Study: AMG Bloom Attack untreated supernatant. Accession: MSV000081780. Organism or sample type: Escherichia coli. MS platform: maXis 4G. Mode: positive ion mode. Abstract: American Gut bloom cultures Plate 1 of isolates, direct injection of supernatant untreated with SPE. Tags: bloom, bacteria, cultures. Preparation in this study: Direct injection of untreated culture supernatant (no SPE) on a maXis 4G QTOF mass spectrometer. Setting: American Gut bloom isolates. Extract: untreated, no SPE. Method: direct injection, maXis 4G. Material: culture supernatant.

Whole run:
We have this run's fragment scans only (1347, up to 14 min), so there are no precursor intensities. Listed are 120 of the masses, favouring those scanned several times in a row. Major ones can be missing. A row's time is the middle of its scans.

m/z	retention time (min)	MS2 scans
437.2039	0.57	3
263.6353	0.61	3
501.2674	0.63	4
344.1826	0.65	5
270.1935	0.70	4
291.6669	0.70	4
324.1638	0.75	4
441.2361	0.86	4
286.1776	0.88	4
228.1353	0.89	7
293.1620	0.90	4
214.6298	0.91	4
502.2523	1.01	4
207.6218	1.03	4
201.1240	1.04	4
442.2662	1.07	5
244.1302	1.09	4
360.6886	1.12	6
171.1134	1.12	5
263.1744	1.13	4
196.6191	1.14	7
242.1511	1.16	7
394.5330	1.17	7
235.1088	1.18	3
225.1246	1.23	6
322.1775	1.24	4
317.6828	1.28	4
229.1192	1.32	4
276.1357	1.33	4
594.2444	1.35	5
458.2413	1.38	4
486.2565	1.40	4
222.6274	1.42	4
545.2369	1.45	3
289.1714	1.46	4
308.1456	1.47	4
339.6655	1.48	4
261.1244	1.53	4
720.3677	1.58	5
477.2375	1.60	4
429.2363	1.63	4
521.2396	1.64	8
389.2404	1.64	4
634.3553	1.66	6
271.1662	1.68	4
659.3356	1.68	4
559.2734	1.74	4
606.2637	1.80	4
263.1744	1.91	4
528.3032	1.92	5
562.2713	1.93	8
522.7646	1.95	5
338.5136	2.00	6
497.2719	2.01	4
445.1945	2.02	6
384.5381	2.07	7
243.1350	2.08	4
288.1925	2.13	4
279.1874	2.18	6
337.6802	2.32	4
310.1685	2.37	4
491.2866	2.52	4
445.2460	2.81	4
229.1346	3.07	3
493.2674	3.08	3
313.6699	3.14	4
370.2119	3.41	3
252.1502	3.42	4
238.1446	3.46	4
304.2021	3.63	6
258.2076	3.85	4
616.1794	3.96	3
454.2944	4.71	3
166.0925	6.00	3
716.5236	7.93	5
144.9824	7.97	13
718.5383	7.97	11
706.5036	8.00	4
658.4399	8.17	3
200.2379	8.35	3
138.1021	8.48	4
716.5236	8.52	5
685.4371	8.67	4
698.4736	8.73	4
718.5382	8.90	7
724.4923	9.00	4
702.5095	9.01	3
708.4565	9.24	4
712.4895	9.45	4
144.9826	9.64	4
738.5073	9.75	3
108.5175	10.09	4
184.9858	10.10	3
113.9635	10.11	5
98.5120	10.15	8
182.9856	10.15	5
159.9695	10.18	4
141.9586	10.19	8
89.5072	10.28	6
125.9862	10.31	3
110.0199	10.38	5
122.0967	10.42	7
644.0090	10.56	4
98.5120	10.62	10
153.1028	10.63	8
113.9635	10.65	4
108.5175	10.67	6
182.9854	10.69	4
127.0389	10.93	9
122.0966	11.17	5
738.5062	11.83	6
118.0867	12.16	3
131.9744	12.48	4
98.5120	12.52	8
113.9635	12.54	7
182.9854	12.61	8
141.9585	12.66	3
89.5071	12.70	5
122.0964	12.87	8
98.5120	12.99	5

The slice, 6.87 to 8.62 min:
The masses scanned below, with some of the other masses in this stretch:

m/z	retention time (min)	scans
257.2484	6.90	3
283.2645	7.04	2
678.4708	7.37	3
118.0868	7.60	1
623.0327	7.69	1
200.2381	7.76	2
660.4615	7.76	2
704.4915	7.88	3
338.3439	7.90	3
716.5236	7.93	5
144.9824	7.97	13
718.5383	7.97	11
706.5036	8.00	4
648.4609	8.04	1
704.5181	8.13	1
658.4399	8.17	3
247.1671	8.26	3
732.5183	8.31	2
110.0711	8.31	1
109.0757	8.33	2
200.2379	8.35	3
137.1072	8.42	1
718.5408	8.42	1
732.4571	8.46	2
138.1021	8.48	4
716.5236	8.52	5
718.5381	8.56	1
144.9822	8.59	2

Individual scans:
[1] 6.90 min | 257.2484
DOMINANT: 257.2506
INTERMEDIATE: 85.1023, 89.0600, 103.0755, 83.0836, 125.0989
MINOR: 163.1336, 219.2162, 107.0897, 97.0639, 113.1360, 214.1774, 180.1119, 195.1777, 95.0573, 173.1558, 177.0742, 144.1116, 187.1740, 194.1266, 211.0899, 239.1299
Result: Fragments with one fitting formula: 89.0600 C4H9O2+, 85.1023 C6H13+. Possible markers: 89.0600 (polyethylene glycol unit).

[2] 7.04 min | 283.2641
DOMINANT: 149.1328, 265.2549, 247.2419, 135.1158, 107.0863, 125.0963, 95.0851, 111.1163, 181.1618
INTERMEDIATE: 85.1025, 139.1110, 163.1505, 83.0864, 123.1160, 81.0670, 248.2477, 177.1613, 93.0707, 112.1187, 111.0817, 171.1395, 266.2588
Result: Composition C18H35O2+; not identified further. (p = 1.00).
Fragment ions: 83.0864 C6H11+; 93.0707 C7H9+; 95.0851 C7H11+; 107.0863 C8H11+; 111.1163 C8H15+; 123.1160 C9H15+; 125.0963 C8H13O+; 139.1110 C9H15O+; 149.1328 C11H17+; 247.2419 C18H31+ (loss of 2 H2O)

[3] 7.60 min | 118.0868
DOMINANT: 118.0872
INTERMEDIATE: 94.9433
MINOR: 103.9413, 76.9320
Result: Ion formula probably C5H12NO2+.

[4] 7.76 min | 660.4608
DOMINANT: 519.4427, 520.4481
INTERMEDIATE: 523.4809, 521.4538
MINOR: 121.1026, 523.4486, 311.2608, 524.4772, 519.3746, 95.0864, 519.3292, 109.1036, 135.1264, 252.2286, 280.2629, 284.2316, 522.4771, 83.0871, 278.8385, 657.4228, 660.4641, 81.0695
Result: Lipid: PE 30:2 (C35H66NO8P, [M+H]+).
Fragment ions: 95.0864 C7H11+; 519.4427 C33H59O4+; 523.4486 C29H64O5P+; 660.4641 precursor

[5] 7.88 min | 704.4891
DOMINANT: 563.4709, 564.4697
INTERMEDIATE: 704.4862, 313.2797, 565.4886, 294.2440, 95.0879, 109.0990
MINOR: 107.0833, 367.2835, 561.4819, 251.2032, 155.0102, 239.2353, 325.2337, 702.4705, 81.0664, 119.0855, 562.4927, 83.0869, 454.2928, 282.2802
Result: Probably PE 32:2;O, C37H70NO9P, as [M+H]+. (p = 0.75).
Fragment ions: 119.0855 C9H11+; 155.0102 C3H8O5P+; 282.2802 C18H36NO+; 294.2440 C18H32NO2+; 367.2835 C22H39O4+; 454.2928 C21H45NO7P+; 563.4709 C35H63O5+; 564.4697 C35H65O3P+•; 704.4862 precursor

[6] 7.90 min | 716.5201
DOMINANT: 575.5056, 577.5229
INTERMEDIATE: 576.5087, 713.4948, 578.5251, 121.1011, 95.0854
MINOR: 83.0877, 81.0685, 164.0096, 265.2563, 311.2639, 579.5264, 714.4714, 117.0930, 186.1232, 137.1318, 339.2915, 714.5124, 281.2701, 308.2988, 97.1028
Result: phosphatidylethanolamine; PE 34:2; C39H74NO8P; [M+H]+.
Fragment ions: 95.0854 C7H11+; 121.1011 C9H13+; 137.1318 C10H17+; 575.5056 C37H67O4+; 577.5229 C37H69O4+

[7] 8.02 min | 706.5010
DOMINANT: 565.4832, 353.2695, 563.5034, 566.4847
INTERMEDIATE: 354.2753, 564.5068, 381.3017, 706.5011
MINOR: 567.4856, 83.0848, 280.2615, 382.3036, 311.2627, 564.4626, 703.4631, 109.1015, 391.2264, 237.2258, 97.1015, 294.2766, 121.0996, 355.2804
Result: Composition C37H73NO9P+; not identified further. (p = 0.98).
Fragment ions: 83.0848 C6H11+; 353.2695 C21H37O4+; 381.3017 C23H41O4+; 563.5034 C36H67O4+; 565.4832 C35H65O5+; 706.5011 precursor

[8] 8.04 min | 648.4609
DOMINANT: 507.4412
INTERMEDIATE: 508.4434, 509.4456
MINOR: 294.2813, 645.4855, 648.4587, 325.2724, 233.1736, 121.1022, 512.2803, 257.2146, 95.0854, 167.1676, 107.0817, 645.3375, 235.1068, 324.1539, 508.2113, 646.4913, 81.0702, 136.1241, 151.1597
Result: Level 3: PE 29:1 | C34H66NO8P | [M+H]+. Sum composition; the individual chains are not resolved.
Fragment ions: 507.4412 C32H59O4+; 648.4587 precursor

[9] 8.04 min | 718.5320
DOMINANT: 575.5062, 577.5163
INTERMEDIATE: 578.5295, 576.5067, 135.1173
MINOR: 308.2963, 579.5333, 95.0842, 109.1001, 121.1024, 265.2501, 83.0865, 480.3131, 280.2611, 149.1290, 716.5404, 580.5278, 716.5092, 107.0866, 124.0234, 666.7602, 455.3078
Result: Ion formula probably C39H75NO8P+. What was isolated is the M+2 isotope of that ion. (p = 0.81)

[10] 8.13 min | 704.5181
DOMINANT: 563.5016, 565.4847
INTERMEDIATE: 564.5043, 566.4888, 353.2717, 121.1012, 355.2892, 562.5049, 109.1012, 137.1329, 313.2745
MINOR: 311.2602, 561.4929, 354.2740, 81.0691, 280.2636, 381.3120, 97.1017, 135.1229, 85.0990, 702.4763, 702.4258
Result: Fragments with one fitting formula: 137.1329 C10H17+, 121.1012 C9H13+, 109.1012 C8H13+, 97.1017 C7H13+.

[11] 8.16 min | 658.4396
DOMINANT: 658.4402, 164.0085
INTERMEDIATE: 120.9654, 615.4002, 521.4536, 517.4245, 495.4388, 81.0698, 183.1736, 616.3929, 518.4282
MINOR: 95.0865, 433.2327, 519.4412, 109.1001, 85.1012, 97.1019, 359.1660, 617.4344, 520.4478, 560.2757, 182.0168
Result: Ion C33H66NNaO8P+, likely [M+Na]+ of C33H66NO8P; structure open. (p = 0.90).
Fragment ions: 81.0698 C6H9+; 85.1012 C6H13+; 95.0865 C7H11+; 97.1019 C7H13+; 164.0085 C2H8NNaO4P+; 183.1736 C12H23O+; 517.4245 C31H58NaO4+; 520.4478 C29H63NO4P+; 521.4536 C31H62NaO4+; 615.4002 C31H61NaO8P+ (loss of C2H5N); 616.3929 C30H60NNaO8P+ (loss of C3H6); 658.4402 precursor

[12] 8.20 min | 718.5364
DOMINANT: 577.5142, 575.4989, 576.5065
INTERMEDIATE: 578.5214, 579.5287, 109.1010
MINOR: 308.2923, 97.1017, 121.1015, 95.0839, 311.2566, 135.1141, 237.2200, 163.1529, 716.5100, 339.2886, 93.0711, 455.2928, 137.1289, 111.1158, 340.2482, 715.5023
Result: [M+H]+ of PE 34:1, C39H76NO8P (rule-based lipid annotation).
Fragment ions: 97.1017 C7H13+; 109.1010 C8H13+; 121.1015 C9H13+; 237.2200 C16H29O+; 311.2566 C19H35O3+

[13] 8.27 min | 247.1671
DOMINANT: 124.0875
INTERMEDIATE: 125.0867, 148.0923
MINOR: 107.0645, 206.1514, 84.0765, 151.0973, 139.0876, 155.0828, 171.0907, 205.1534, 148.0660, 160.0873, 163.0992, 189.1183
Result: Composition C12H19N6+; not identified further. (p = 0.95).
Fragment ions: 124.0875 C6H10N3+; 151.0973 C7H11N4+ (loss of C5H8N2); 160.0873 C9H10N3+ (loss of C3H9N3)

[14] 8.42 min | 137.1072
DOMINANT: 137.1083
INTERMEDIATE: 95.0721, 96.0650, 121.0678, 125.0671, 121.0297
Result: Ion C8H13N2+, likely [M+H]+ of C8H12N2; structure open.

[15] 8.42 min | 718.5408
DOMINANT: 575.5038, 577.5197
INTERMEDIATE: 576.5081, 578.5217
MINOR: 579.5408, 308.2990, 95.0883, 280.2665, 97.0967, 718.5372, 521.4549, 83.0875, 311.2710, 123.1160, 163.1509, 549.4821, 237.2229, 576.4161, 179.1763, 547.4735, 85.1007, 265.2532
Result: Lipid: PE 34:1 (C39H76NO8P, [M+H]+). Only the total of carbons and double bonds is known.
Fragment ions: 575.5038 C37H67O4+; 577.5197 C37H69O4+; 718.5372 precursor

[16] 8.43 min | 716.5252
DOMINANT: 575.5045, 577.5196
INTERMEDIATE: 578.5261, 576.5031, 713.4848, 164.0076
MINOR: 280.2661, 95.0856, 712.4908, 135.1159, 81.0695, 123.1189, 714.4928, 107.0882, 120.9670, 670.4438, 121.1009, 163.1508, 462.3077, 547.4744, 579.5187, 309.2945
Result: phosphatidylethanolamine; PE 34:2; C39H74NO8P; [M+H]+.
Fragment ions: 81.0695 C6H9+; 95.0856 C7H11+; 135.1159 C10H15+; 575.5045 C37H67O4+; 577.5196 C37H69O4+

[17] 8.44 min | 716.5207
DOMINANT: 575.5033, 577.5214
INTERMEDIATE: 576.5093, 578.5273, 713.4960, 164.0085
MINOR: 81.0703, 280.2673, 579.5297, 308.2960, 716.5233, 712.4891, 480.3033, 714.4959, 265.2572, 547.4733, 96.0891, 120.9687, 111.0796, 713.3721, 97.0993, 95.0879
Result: phosphatidylethanolamine; PE 34:2; C39H74NO8P; [M+H]+. Only the total of carbons and double bonds is known.
Fragment ions: 81.0703 C6H9+; 308.2960 C20H38NO+; 575.5033 C37H67O4+; 577.5214 C37H69O4+; 716.5233 precursor

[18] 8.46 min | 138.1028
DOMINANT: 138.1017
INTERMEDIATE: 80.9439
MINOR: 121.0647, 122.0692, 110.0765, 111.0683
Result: Ion C7H12N3+, likely [M+H]+ of C7H11N3; structure open.

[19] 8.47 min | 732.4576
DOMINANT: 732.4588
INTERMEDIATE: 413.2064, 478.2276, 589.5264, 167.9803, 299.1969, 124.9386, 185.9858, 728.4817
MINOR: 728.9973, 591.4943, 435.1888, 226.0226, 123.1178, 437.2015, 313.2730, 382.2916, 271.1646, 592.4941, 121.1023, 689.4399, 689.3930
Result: Fragments with one fitting formula: 123.1178 C9H15+, 121.1023 C9H13+.

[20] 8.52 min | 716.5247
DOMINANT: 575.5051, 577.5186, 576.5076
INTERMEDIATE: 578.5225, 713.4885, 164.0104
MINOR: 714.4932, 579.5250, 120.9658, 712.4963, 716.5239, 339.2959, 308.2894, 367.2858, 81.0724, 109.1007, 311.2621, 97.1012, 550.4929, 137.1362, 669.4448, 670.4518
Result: phosphatidylethanolamine; PE 34:2; C39H74NO8P; [M+H]+.
Fragment ions: 164.0104 C4H7NO4P+; 575.5051 C37H67O4+; 577.5186 C37H69O4+; 716.5239 precursor

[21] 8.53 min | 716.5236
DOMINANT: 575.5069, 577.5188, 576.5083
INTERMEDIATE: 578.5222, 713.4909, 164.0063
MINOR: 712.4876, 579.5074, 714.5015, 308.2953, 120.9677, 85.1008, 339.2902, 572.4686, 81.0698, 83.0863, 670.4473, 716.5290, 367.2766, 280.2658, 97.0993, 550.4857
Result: Lipid: PE 34:2 (C39H74NO8P, [M+H]+).
Fragment ions: 81.0698 C6H9+; 83.0863 C6H11+; 85.1008 C6H13+; 120.9677 C2H2O4P+; 308.2953 C20H38NO+; 339.2902 C21H39O3+; 572.4686 C36H62NO4+; 575.5069 C37H67O4+; 577.5188 C37H69O4+; 716.5290 precursor

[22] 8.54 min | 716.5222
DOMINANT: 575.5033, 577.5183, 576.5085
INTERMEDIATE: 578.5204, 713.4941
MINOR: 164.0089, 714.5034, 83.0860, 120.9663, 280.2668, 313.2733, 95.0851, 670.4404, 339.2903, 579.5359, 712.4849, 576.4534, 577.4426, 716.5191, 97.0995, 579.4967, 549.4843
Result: Lipid: PE 34:2 (C39H74NO8P, [M+H]+).
Fragment ions: 83.0860 C6H11+; 95.0851 C7H11+; 313.2733 C19H37O3+; 339.2903 C21H39O3+; 575.5033 C37H67O4+; 576.5085 C33H71NO4P+; 577.5183 C37H69O4+; 579.5359 C37H71O4+; 716.5191 precursor

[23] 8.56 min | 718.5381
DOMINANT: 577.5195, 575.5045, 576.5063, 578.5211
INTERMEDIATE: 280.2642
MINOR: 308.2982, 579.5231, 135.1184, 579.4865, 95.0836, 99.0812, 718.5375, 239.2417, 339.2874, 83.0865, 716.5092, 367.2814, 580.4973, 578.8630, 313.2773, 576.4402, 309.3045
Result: phosphatidylethanolamine; PE 34:1; C39H76NO8P; [M+H]+.
Fragment ions: 99.0812 C6H11O+; 280.2642 C18H34NO+; 575.5045 C37H67O4+; 577.5195 C37H69O4+; 718.5375 precursor

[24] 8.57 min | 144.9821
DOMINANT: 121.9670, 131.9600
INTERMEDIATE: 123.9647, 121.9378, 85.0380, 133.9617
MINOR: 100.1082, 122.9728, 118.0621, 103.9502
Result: Likely inorganic or metal-containing ion. (p = 0.80)

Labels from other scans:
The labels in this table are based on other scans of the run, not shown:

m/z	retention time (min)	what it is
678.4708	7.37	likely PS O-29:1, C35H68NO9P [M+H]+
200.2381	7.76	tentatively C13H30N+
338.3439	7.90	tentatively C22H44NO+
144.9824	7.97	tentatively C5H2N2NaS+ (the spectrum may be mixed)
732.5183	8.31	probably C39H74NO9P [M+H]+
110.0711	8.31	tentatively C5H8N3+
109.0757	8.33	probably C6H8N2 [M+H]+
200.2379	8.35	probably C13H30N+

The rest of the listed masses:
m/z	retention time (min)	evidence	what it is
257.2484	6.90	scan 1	unassigned
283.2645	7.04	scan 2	C18H35O2+
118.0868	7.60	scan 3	tentatively C5H12NO2+
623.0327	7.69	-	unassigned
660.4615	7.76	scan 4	PE 30:2, C35H66NO8P [M+H]+
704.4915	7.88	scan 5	likely PE 32:2;O, C37H70NO9P [M+H]+
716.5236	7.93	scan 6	PE 34:2, C39H74NO8P [M+H]+
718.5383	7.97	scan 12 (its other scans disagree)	PE 34:1, C39H76NO8P [M+H]+
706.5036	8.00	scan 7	C37H73NO9P+
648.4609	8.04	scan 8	PE 29:1, C34H66NO8P [M+H]+
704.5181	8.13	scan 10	unassigned
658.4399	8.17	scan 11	probably C33H66NO8P [M+Na]+
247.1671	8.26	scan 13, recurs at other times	C12H19N6+ (perhaps background, or a peak's tail)
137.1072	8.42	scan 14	probably C8H12N2 [M+H]+
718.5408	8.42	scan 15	PE 34:1, C39H76NO8P [M+H]+
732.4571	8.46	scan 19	unassigned
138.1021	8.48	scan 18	probably C7H11N3 [M+H]+
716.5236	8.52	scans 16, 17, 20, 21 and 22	PE 34:2, C39H74NO8P [M+H]+
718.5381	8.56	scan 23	PE 34:1, C39H76NO8P [M+H]+
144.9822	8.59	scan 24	probably an inorganic or metal-containing ion